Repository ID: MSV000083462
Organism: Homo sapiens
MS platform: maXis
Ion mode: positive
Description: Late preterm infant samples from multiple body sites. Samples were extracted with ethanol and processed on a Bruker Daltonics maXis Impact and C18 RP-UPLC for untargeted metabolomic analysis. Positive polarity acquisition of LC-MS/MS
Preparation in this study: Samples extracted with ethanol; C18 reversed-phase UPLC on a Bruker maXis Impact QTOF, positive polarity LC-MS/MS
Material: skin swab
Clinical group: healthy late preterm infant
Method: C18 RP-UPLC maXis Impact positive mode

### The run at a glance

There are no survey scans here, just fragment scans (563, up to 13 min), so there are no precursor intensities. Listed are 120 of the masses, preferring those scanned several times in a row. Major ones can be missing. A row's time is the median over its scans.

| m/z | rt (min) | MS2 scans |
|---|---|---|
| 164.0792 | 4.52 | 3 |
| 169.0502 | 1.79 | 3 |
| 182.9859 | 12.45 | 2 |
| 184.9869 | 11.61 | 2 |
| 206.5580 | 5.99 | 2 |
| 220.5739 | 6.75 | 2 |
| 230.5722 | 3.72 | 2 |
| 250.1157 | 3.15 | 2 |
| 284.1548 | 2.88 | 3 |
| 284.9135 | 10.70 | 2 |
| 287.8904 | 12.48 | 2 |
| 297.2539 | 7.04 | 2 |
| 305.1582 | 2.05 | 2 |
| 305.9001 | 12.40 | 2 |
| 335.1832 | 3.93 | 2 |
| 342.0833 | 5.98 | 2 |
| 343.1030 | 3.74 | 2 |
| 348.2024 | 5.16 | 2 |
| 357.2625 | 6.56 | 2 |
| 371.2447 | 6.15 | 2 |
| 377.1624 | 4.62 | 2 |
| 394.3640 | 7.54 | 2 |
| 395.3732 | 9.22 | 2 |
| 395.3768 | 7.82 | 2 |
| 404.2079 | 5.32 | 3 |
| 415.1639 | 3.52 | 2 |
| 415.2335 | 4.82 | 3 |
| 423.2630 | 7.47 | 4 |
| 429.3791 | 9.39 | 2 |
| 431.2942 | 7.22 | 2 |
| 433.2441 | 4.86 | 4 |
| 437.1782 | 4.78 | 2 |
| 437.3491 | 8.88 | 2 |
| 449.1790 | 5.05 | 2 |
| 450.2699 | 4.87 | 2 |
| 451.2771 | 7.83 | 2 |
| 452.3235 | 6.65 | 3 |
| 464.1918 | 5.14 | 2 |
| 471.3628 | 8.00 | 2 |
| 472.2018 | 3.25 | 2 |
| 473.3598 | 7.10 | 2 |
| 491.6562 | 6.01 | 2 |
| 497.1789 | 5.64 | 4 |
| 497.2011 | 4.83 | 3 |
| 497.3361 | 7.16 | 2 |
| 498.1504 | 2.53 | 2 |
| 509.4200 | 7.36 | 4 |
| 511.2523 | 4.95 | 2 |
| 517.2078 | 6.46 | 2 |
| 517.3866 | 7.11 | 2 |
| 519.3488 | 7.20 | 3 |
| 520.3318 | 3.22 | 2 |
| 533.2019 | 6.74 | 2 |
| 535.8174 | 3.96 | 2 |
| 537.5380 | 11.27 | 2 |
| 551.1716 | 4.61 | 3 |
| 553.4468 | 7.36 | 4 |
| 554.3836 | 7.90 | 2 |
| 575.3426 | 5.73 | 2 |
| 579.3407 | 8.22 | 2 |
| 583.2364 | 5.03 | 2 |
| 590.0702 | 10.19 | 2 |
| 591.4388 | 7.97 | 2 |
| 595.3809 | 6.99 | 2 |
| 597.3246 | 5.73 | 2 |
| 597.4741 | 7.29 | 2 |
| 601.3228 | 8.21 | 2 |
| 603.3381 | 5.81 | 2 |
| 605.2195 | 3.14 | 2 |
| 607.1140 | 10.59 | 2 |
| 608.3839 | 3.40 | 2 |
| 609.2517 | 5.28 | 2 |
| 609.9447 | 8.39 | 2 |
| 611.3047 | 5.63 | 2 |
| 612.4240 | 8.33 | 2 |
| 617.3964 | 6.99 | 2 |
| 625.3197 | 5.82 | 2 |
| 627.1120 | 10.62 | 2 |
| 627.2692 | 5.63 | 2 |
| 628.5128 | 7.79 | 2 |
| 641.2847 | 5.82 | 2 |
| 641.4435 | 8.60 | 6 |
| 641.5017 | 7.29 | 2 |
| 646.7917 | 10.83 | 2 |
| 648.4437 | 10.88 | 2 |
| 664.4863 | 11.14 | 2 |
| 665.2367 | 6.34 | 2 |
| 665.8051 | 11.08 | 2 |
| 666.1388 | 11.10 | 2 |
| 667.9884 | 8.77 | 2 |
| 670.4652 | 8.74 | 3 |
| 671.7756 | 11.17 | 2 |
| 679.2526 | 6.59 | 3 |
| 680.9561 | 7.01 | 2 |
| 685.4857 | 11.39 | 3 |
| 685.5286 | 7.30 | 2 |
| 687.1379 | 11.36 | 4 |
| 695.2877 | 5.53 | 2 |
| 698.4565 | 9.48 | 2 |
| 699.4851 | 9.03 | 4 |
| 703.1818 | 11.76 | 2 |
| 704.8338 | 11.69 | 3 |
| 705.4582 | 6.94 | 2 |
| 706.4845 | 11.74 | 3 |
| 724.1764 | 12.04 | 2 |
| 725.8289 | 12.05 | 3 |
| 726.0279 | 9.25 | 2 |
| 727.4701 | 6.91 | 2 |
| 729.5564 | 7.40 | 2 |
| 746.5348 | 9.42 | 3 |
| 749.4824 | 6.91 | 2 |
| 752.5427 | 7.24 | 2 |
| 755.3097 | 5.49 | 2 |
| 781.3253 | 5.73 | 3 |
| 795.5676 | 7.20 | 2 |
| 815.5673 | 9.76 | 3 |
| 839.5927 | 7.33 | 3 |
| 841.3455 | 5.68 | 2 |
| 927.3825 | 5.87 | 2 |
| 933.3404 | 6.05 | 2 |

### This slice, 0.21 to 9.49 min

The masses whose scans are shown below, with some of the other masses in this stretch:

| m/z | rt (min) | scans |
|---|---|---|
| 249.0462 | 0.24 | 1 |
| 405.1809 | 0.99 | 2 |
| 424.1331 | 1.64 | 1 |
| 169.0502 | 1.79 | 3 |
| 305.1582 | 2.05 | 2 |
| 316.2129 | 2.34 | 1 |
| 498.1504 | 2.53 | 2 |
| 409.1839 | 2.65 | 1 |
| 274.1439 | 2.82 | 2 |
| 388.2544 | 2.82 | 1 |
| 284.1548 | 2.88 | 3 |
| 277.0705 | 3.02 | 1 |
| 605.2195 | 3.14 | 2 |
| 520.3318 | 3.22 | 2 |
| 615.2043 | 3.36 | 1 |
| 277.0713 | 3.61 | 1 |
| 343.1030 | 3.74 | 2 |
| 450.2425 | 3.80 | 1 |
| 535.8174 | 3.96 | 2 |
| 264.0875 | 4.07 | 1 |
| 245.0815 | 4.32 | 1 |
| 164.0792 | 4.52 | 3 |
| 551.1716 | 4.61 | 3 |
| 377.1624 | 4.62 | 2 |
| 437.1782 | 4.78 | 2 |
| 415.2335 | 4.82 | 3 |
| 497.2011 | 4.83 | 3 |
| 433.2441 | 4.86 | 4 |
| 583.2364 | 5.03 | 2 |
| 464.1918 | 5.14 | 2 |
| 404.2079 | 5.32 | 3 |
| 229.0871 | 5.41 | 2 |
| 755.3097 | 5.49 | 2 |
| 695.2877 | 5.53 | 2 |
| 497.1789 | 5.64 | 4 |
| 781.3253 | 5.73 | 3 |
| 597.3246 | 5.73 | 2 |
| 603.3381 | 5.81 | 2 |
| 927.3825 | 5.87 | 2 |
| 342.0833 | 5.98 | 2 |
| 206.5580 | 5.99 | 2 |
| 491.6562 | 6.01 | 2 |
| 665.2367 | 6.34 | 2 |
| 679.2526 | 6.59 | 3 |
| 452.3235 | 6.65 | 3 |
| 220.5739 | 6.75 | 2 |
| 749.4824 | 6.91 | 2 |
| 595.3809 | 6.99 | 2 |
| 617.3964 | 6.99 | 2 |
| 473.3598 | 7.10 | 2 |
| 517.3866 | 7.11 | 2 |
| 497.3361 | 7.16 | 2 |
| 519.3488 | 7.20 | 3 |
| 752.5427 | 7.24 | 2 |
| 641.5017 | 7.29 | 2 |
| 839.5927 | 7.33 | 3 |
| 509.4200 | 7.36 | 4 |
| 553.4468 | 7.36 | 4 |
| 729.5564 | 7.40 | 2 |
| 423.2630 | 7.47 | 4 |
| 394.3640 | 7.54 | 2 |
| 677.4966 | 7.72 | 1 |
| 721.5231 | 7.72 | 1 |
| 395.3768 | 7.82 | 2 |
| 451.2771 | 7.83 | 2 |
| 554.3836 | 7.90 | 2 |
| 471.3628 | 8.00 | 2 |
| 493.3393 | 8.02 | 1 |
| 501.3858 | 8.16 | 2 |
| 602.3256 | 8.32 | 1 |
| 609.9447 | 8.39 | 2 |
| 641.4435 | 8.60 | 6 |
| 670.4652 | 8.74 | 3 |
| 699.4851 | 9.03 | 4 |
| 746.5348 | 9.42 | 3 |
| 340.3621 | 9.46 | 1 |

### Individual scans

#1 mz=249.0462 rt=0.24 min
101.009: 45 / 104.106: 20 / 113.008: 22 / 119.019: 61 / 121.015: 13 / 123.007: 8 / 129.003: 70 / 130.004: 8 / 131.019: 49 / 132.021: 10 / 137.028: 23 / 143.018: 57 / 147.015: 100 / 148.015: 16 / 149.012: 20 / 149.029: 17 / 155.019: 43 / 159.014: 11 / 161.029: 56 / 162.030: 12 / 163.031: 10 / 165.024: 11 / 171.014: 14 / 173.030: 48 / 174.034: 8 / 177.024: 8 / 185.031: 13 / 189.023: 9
Losses from the precursor: CH2O2 + H2O to 185.031.

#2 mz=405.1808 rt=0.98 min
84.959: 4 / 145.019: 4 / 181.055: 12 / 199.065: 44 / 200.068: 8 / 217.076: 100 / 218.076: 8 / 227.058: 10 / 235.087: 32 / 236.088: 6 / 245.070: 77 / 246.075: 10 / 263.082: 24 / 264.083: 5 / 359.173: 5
Candidate ion formulas, none certain: C16H29N4O6S+ 0.11.

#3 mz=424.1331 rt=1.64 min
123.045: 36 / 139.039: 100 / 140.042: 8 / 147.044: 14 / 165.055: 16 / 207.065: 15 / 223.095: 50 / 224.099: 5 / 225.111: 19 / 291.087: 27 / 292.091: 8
Candidate ion formulas, none certain: C22H22N3O4S+ 0.16.

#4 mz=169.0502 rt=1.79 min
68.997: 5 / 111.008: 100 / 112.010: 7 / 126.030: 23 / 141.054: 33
Tentatively 2,6-Dimethoxyquinone, COC1=CC(=O)C=C(OC)C1=O (C8H8O4, [M+H]+).
Annotated peaks:
  68.997: C3HO2+
  111.008: C5H3O3+ (loss of C3H6O)
  141.054: C7H9O3+ (loss of CO)
Ranked candidates for C8H8O4 [M+H]+:
  2,6-Dimethoxyquinone, COC1=CC(=O)C=C(OC)C1=O 60%
  2,5-Dimethoxy-1,4-benzoquinone, COC1=CC(=O)C(OC)=CC1=O 14%
  4,5-dimethoxycyclohexa-3,5-diene-1,2-dione, COC1=CC(=O)C(=O)C=C1OC 5%
  3,5-dimethoxycyclohexa-3,5-diene-1,2-dione, COC1=CC(=O)C(=O)C(OC)=C1 4%
  none of these 17%

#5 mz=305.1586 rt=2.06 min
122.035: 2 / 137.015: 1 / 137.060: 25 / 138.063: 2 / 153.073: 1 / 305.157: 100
Likely Hexaethylene glycol, OCCOCCOCCOCCOCCOCCO (C12H26O7, [M+Na]+). This ion alone may not settle the call.
Annotated peaks:
  137.060: C8H9O2+
  305.157: C12H26NaO7+ precursor

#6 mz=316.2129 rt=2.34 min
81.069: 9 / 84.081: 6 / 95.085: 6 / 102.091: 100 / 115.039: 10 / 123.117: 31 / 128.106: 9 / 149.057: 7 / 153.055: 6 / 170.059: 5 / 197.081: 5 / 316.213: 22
Likely formula C16H29NO5 ([M+H]+, ion C16H30NO5+).
Annotated peaks:
  81.069: C6H9+
  84.081: C5H10N+
  95.085: C7H11+
  102.091: C5H12NO+
  115.039: C5H7O3+
  123.117: C9H15+
  128.106: C7H14NO+
  153.055: C8H9O3+
  316.213: C16H30NO5+ precursor
Ranked candidates for C16H29NO5 [M+H]+:
  COC(=O)CCC(=O)OCCN1C(C)(C)CC(O)CC1(C)C 11%
  CC1(C)CC(OC(=O)CCCC(=O)O)CC(C)(C)N1CCO (in silico) 3%
  COC(=O)CCC(=O)OC1CC(C)(C)N(CCO)C(C)(C)C1 (in silico) 3%
  none of these 83%

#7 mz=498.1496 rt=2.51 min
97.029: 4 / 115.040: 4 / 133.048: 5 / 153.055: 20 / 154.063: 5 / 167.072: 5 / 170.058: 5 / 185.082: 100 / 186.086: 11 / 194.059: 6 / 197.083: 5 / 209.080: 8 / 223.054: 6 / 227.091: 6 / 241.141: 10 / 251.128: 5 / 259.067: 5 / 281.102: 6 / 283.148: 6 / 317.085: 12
Best ion formula, uncertain: C19H29N3NaO9S+. This ion alone may not settle the call.
Annotated peaks:
  97.029: C5H5O2+
  115.040: C5H7O3+
  153.055: C8H9O3+
  167.072: C9H11O3+
  185.082: C9H13O4+

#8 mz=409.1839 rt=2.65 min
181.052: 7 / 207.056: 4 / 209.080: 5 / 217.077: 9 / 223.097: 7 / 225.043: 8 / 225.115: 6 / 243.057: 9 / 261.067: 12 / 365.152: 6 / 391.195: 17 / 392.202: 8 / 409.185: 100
Best ion formula, uncertain: C19H30NaO8+. This scan alone may not settle the call.

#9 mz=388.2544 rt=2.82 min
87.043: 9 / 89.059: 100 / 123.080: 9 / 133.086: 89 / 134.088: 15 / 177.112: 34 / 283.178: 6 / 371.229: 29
Likely Octaethylene glycol, OCCOCCOCCOCCOCCOCCOCCOCCO (C16H34O9, [M+NH4]+). Class: Organooxygen compounds.
Annotated peaks:
  87.043: C4H7O2+
  89.059: C4H9O2+ from *CCOCCO
  123.080: C8H11O+
  133.086: C6H13O3+ from *CCOCCOCCO
  177.112: C8H17O4+ from *CCOCCOCCOCCO
  371.229: C16H35O9+ (loss of NH3)
Ranked candidates for C16H34O9 [M+NH4]+:
  Octaethylene glycol, OCCOCCOCCOCCOCCOCCOCCOCCO 90%
  none of these 10%

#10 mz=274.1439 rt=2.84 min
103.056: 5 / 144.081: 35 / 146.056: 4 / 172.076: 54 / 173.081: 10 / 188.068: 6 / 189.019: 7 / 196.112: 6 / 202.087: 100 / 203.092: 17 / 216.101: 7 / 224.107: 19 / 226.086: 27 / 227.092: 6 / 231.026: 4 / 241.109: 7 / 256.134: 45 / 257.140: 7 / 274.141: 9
Likely formula C16H19NO3 ([M+H]+, ion C16H20NO3+).
Annotated peaks:
  103.056: C8H7+
  144.081: C10H10N+
  172.076: C11H10NO+
  196.112: C14H14N+ (loss of C2H6O3)
  202.087: C12H12NO2+ (loss of C4H8O)
  216.101: C13H14NO2+ (loss of C3H6O)
  224.107: C15H14NO+
  226.086: C14H12NO2+
  256.134: C16H18NO2+ (loss of H2O)
Ranked candidates:
  COc1c(CC2OC2(C)C)c(=O)n(C)c2ccccc12 as [M+H]+ 14%
  Edulinine, COc1c(CC(O)C(C)(C)O)c(=O)n(C)c2ccccc12 as [M+H-H2O]+ 11%
  Orijanone, COc1c(CC(=O)C(C)C)c(=O)n(C)c2ccccc12 as [M+H]+ 11%
  COc1c2c(nc3c(C)cccc13)OC(C(C)(C)O)C2 as [M+H]+ (in silico) 6%
  none of these 58%

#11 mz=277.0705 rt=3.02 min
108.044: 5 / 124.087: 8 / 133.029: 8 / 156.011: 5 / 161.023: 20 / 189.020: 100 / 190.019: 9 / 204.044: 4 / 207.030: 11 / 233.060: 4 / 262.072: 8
Likely formula C14H12O6 ([M+H]+, ion C14H13O6+).
Annotated peaks:
  133.029: C8H5O2+
  161.023: C9H5O3+
  207.030: C10H7O5+ (loss of C4H6O)
Ranked candidates for C14H12O6 [M+H]+:
  CCOC(=O)c1cc2ccc(OC(C)=O)cc2oc1=O 16%
  7-(2-methylpropanoyloxy)-2-oxochromene-6-carboxylic acid, CC(C)C(=O)Oc1cc2oc(=O)ccc2cc1C(=O)O 7%
  CCOC(=O)c1cc2ccc(=O)oc2cc1OC(C)=O (in silico) 4%
  none of these 73%

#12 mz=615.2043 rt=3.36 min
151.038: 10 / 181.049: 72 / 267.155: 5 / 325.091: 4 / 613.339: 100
Best ion formula, uncertain: C31H35O13+. This scan alone may not settle the call.

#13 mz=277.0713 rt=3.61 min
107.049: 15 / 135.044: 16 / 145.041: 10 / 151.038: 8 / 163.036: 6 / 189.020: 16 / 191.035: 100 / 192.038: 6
Ion formula C14H13O6+; adduct and structure open.
Annotated peaks:
  107.049: C7H7O+
  135.044: C8H7O2+
  151.038: C8H7O3+
  191.035: C10H7O4+ (loss of C4H6O2)

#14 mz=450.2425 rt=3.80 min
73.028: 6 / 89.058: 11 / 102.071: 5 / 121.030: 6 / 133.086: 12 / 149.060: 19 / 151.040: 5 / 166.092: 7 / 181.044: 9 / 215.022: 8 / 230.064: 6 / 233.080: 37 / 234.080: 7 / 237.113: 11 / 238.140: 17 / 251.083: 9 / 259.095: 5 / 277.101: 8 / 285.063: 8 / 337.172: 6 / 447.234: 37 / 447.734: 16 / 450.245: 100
Small ions: 89.058 C4H9O2+, 73.028 C3H5O2+. Possible markers: 89.058 (polyethylene glycol unit).

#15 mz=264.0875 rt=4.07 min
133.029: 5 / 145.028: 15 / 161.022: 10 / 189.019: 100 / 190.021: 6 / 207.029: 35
Candidate ion formulas, none certain: C13H14NO5+ 0.88. If right, neutral C13H13NO5, [M+H]+. If C13H14NO5+: peaks explained: 207.029 C10H7O5+, 161.022 C9H5O3+, 145.028 C9H5O2+, 133.029 C8H5O2+.

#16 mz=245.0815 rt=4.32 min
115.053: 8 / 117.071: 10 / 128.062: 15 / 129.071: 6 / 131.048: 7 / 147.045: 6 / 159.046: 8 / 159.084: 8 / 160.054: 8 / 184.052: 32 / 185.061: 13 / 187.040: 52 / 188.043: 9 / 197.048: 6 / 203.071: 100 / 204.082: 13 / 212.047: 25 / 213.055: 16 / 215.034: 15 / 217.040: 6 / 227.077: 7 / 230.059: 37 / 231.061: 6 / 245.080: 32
Likely formula C14H12O4 ([M+H]+, ion C14H13O4+).
Annotated peaks:
  115.053: C9H7+
  117.071: C9H9+
  129.071: C10H9+
  131.048: C9H7O+
  147.045: C9H7O2+ (loss of C5H6O2)
  185.061: C12H9O2+ (loss of C2H4O2)
  187.040: C11H7O3+ (loss of C3H6O)
  203.071: C12H11O3+ (loss of C2H2O)
  213.055: C13H9O3+ (loss of CH4O)
  215.034: C12H7O4+ (loss of C2H6)
  245.080: C14H13O4+ precursor
Ranked candidates for C14H12O4 [M+H]+:
  7-methoxy-8-[(E)-3-oxobut-1-enyl]chromen-2-one, COc1ccc2ccc(=O)oc2c1C=CC(C)=O 12%
  Suberenone, COc1cc2oc(=O)ccc2cc1C=CC(C)=O 7%
  none of these 81%

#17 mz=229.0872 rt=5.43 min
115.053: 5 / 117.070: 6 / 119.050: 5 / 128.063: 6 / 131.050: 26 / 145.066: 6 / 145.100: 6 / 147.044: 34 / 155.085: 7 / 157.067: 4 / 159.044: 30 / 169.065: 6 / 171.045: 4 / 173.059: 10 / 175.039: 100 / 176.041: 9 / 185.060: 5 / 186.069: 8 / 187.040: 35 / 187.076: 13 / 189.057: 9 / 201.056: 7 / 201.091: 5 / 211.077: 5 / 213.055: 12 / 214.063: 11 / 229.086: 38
Likely formula C14H12O3 ([M+H]+, ion C14H13O3+).
Annotated peaks:
  115.053: C9H7+
  117.070: C9H9+
  119.050: C8H7O+
  131.050: C9H7O+ (loss of C5H6O2)
  145.066: C10H9O+ (loss of C4H4O2)
  145.100: C11H13+ (loss of C3O3)
  147.044: C9H7O2+ (loss of C5H6O)
  155.085: C12H11+ (loss of C2H2O3)
  157.067: C11H9O+ (loss of C3H4O2)
  159.044: C10H7O2+ (loss of C4H6O)
  169.065: C12H9O+ (loss of C2H4O2)
  171.045: C11H7O2+ (loss of C3H6O)
  173.059: C11H9O2+ (loss of C3H4O)
  175.039: C10H7O3+ (loss of C4H6)
  185.060: C12H9O2+ (loss of C2H4O)
  187.040: C11H7O3+ (loss of C3H6)
  187.076: C12H11O2+ (loss of C2H2O)
  189.057: C11H9O3+ (loss of C3H4)
  201.056: C12H9O3+ (loss of C2H4)
  201.091: C13H13O2+ (loss of CO)
  211.077: C14H11O2+ (loss of H2O)
  213.055: C13H9O3+ (loss of CH4)
  229.086: C14H13O3+ precursor
Ranked candidates for C14H12O3 [M+H]+:
  Seselin, CC1(C)C=Cc2c(ccc3ccc(=O)oc23)O1 19%
  Xanthyletin, CC1(C)C=Cc2cc3ccc(=O)oc3cc2O1 11%
  none of these 70%

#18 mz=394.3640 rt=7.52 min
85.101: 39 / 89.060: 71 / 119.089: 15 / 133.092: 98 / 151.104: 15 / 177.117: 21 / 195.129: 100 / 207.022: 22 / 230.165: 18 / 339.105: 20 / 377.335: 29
Losses from the precursor: NH3 to 377.335. Small ions: 89.060 C4H9O2+, 85.101 C6H13+. Possible markers: 89.060 (polyethylene glycol unit).

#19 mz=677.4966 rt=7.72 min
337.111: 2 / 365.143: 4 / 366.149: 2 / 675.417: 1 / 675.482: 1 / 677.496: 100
Best ion formula, uncertain: C40H69O8+. This ion alone may not settle the call.

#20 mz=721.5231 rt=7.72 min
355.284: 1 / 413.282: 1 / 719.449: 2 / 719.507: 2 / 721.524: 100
Best ion formula, uncertain: C40H74NaO9+. This ion alone may not settle the call.

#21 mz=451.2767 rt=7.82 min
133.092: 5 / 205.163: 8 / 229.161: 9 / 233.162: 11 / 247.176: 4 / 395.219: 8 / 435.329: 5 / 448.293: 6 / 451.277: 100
Best ion formula, uncertain: C27H40NaO4+. This ion alone may not settle the call.

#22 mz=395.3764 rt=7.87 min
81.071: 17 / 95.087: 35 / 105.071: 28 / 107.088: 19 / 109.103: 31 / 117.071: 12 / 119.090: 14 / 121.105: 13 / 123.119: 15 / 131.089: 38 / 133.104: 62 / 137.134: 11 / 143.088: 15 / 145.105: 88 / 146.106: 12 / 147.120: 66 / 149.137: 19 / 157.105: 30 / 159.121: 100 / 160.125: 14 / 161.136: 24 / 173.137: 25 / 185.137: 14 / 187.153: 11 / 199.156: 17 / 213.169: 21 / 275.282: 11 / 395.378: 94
Small ions: 137.134 C10H17+, 109.103 C8H13+, 107.088 C8H11+, 95.087 C7H11+, 81.071 C6H9+.

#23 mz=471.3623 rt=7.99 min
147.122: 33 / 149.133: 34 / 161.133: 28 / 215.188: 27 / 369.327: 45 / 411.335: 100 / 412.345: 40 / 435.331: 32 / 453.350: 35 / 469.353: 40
Best ion formula, uncertain: C29H47N2O3+. This scan alone may not settle the call.
Annotated peaks:
  149.133: C11H17+
  161.133: C12H17+
  369.327: C25H41N2+
  411.335: C27H43N2O+ (loss of C2H4O2)
  453.350: C29H45N2O2+ (loss of H2O)

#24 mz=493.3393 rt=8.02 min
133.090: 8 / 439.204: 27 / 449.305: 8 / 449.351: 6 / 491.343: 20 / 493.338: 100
Best ion formula, uncertain: C29H46N2NaO3+. This ion alone may not settle the call.

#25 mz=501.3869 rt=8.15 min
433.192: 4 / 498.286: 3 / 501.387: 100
Best ion formula, uncertain: C30H54NaO4+. This ion alone may not settle the call.

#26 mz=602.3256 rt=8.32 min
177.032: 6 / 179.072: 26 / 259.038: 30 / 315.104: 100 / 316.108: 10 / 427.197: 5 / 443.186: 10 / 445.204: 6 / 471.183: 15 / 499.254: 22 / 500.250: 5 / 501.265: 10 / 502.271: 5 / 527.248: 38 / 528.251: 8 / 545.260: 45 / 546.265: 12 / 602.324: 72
Candidate ion formulas, none certain: C40H44NO4+ 0.14.

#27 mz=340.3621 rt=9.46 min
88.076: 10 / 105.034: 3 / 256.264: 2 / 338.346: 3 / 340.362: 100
Likely formula C22H45NO ([M+H]+, ion C22H46NO+). This scan alone may not settle the call.
Annotated peaks:
  88.076: C4H10NO+
  256.264: C16H34NO+ (loss of C6H12)
Ranked candidates for C22H45NO [M+H]+:
  N-octadecylbutanamide, CCCCCCCCCCCCCCCCCCNC(=O)CCC 10%
  4-octadecylmorpholine, CCCCCCCCCCCCCCCCCCN1CCOCC1 5%
  2-methyl-N-octadecylpropanamide, CCCCCCCCCCCCCCCCCCNC(=O)C(C)C 3%
  none of these 82%

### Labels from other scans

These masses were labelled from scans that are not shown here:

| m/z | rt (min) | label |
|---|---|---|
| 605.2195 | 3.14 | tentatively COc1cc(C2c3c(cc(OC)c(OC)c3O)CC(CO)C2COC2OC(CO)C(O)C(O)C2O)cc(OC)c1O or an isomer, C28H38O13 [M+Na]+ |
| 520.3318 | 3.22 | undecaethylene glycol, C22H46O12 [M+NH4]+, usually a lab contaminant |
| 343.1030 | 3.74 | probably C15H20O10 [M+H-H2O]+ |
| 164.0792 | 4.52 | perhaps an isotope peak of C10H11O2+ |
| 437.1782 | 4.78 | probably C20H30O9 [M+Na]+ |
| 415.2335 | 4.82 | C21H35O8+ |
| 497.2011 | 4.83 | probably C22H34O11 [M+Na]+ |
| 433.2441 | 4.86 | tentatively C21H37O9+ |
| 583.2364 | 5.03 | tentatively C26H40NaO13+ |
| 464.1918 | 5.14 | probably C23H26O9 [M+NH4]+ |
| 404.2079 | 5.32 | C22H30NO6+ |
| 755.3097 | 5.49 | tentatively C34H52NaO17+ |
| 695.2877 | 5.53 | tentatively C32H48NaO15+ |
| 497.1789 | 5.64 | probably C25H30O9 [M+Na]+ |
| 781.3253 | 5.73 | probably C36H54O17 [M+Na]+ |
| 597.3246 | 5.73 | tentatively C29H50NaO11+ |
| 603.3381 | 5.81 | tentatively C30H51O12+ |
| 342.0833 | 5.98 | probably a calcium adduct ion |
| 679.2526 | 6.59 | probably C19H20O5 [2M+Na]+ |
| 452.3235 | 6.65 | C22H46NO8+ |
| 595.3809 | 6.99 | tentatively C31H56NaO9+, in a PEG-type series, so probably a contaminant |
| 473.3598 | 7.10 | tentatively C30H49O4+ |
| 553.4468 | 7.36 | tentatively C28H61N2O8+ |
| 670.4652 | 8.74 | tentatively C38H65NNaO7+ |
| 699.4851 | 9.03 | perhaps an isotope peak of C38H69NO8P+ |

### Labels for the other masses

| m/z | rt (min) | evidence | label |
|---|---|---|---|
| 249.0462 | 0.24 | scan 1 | unlabelled |
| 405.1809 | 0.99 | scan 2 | unlabelled |
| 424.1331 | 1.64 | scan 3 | unlabelled |
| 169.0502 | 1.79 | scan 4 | tentatively 2,6-Dimethoxyquinone, C8H8O4 [M+H]+ |
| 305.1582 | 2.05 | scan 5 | likely Hexaethylene glycol, C12H26O7 [M+Na]+, usually a lab contaminant |
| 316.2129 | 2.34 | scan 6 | probably C16H29NO5 [M+H]+ |
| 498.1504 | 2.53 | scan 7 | tentatively C19H29N3NaO9S+ |
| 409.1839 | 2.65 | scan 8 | tentatively C19H30NaO8+ |
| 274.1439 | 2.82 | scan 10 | probably C16H19NO3 [M+H]+ |
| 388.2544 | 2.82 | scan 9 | likely Octaethylene glycol, C16H34O9 [M+NH4]+, usually a lab contaminant |
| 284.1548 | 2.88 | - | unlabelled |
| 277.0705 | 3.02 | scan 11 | probably C14H12O6 [M+H]+ |
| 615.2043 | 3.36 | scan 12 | tentatively C31H35O13+ |
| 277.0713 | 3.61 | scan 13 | C14H13O6+ |
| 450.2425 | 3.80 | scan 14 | unlabelled |
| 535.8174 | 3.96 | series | probably an ethoxylated polymer, in a series 44.026 Da apart in neutral mass |
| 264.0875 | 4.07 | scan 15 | unlabelled |
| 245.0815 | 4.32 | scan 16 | probably C14H12O4 [M+H]+ |
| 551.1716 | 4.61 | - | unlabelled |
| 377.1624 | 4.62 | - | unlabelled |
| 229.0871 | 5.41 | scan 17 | probably C14H12O3 [M+H]+ |
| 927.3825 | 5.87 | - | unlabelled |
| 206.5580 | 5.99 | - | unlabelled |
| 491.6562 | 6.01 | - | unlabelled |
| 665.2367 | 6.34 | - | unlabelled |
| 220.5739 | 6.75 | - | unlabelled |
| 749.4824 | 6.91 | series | probably an ethoxylated polymer, in a series 44.026 Da apart in neutral mass |
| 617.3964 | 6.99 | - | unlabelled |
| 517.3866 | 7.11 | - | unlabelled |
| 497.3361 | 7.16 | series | probably an ethoxylated polymer, in a series 44.026 Da apart in neutral mass |
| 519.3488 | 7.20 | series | probably an ethoxylated polymer, in a series 44.026 Da apart in neutral mass |
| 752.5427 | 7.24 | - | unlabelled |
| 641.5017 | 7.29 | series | probably an ethoxylated polymer, in a series 44.026 Da apart in neutral mass |
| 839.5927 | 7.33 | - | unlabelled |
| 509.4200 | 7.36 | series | probably an ethoxylated polymer, in a series 44.026 Da apart in neutral mass |
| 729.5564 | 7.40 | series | probably an ethoxylated polymer, in a series 44.026 Da apart in neutral mass |
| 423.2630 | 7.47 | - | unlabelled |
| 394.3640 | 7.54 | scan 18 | unlabelled |
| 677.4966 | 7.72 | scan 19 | tentatively C40H69O8+ |
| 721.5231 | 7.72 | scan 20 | tentatively C40H74NaO9+ |
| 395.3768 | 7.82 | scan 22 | unlabelled |
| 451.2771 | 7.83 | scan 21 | tentatively C27H40NaO4+ |
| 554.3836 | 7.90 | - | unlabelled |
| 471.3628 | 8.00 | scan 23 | tentatively C29H47N2O3+ |
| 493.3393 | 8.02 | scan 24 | tentatively C29H46N2NaO3+ |
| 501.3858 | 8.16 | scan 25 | tentatively C30H54NaO4+ |
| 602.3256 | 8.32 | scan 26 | unlabelled |
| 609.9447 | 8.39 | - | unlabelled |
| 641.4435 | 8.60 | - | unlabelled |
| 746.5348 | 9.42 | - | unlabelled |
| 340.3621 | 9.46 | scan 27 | probably C22H45NO [M+H]+ |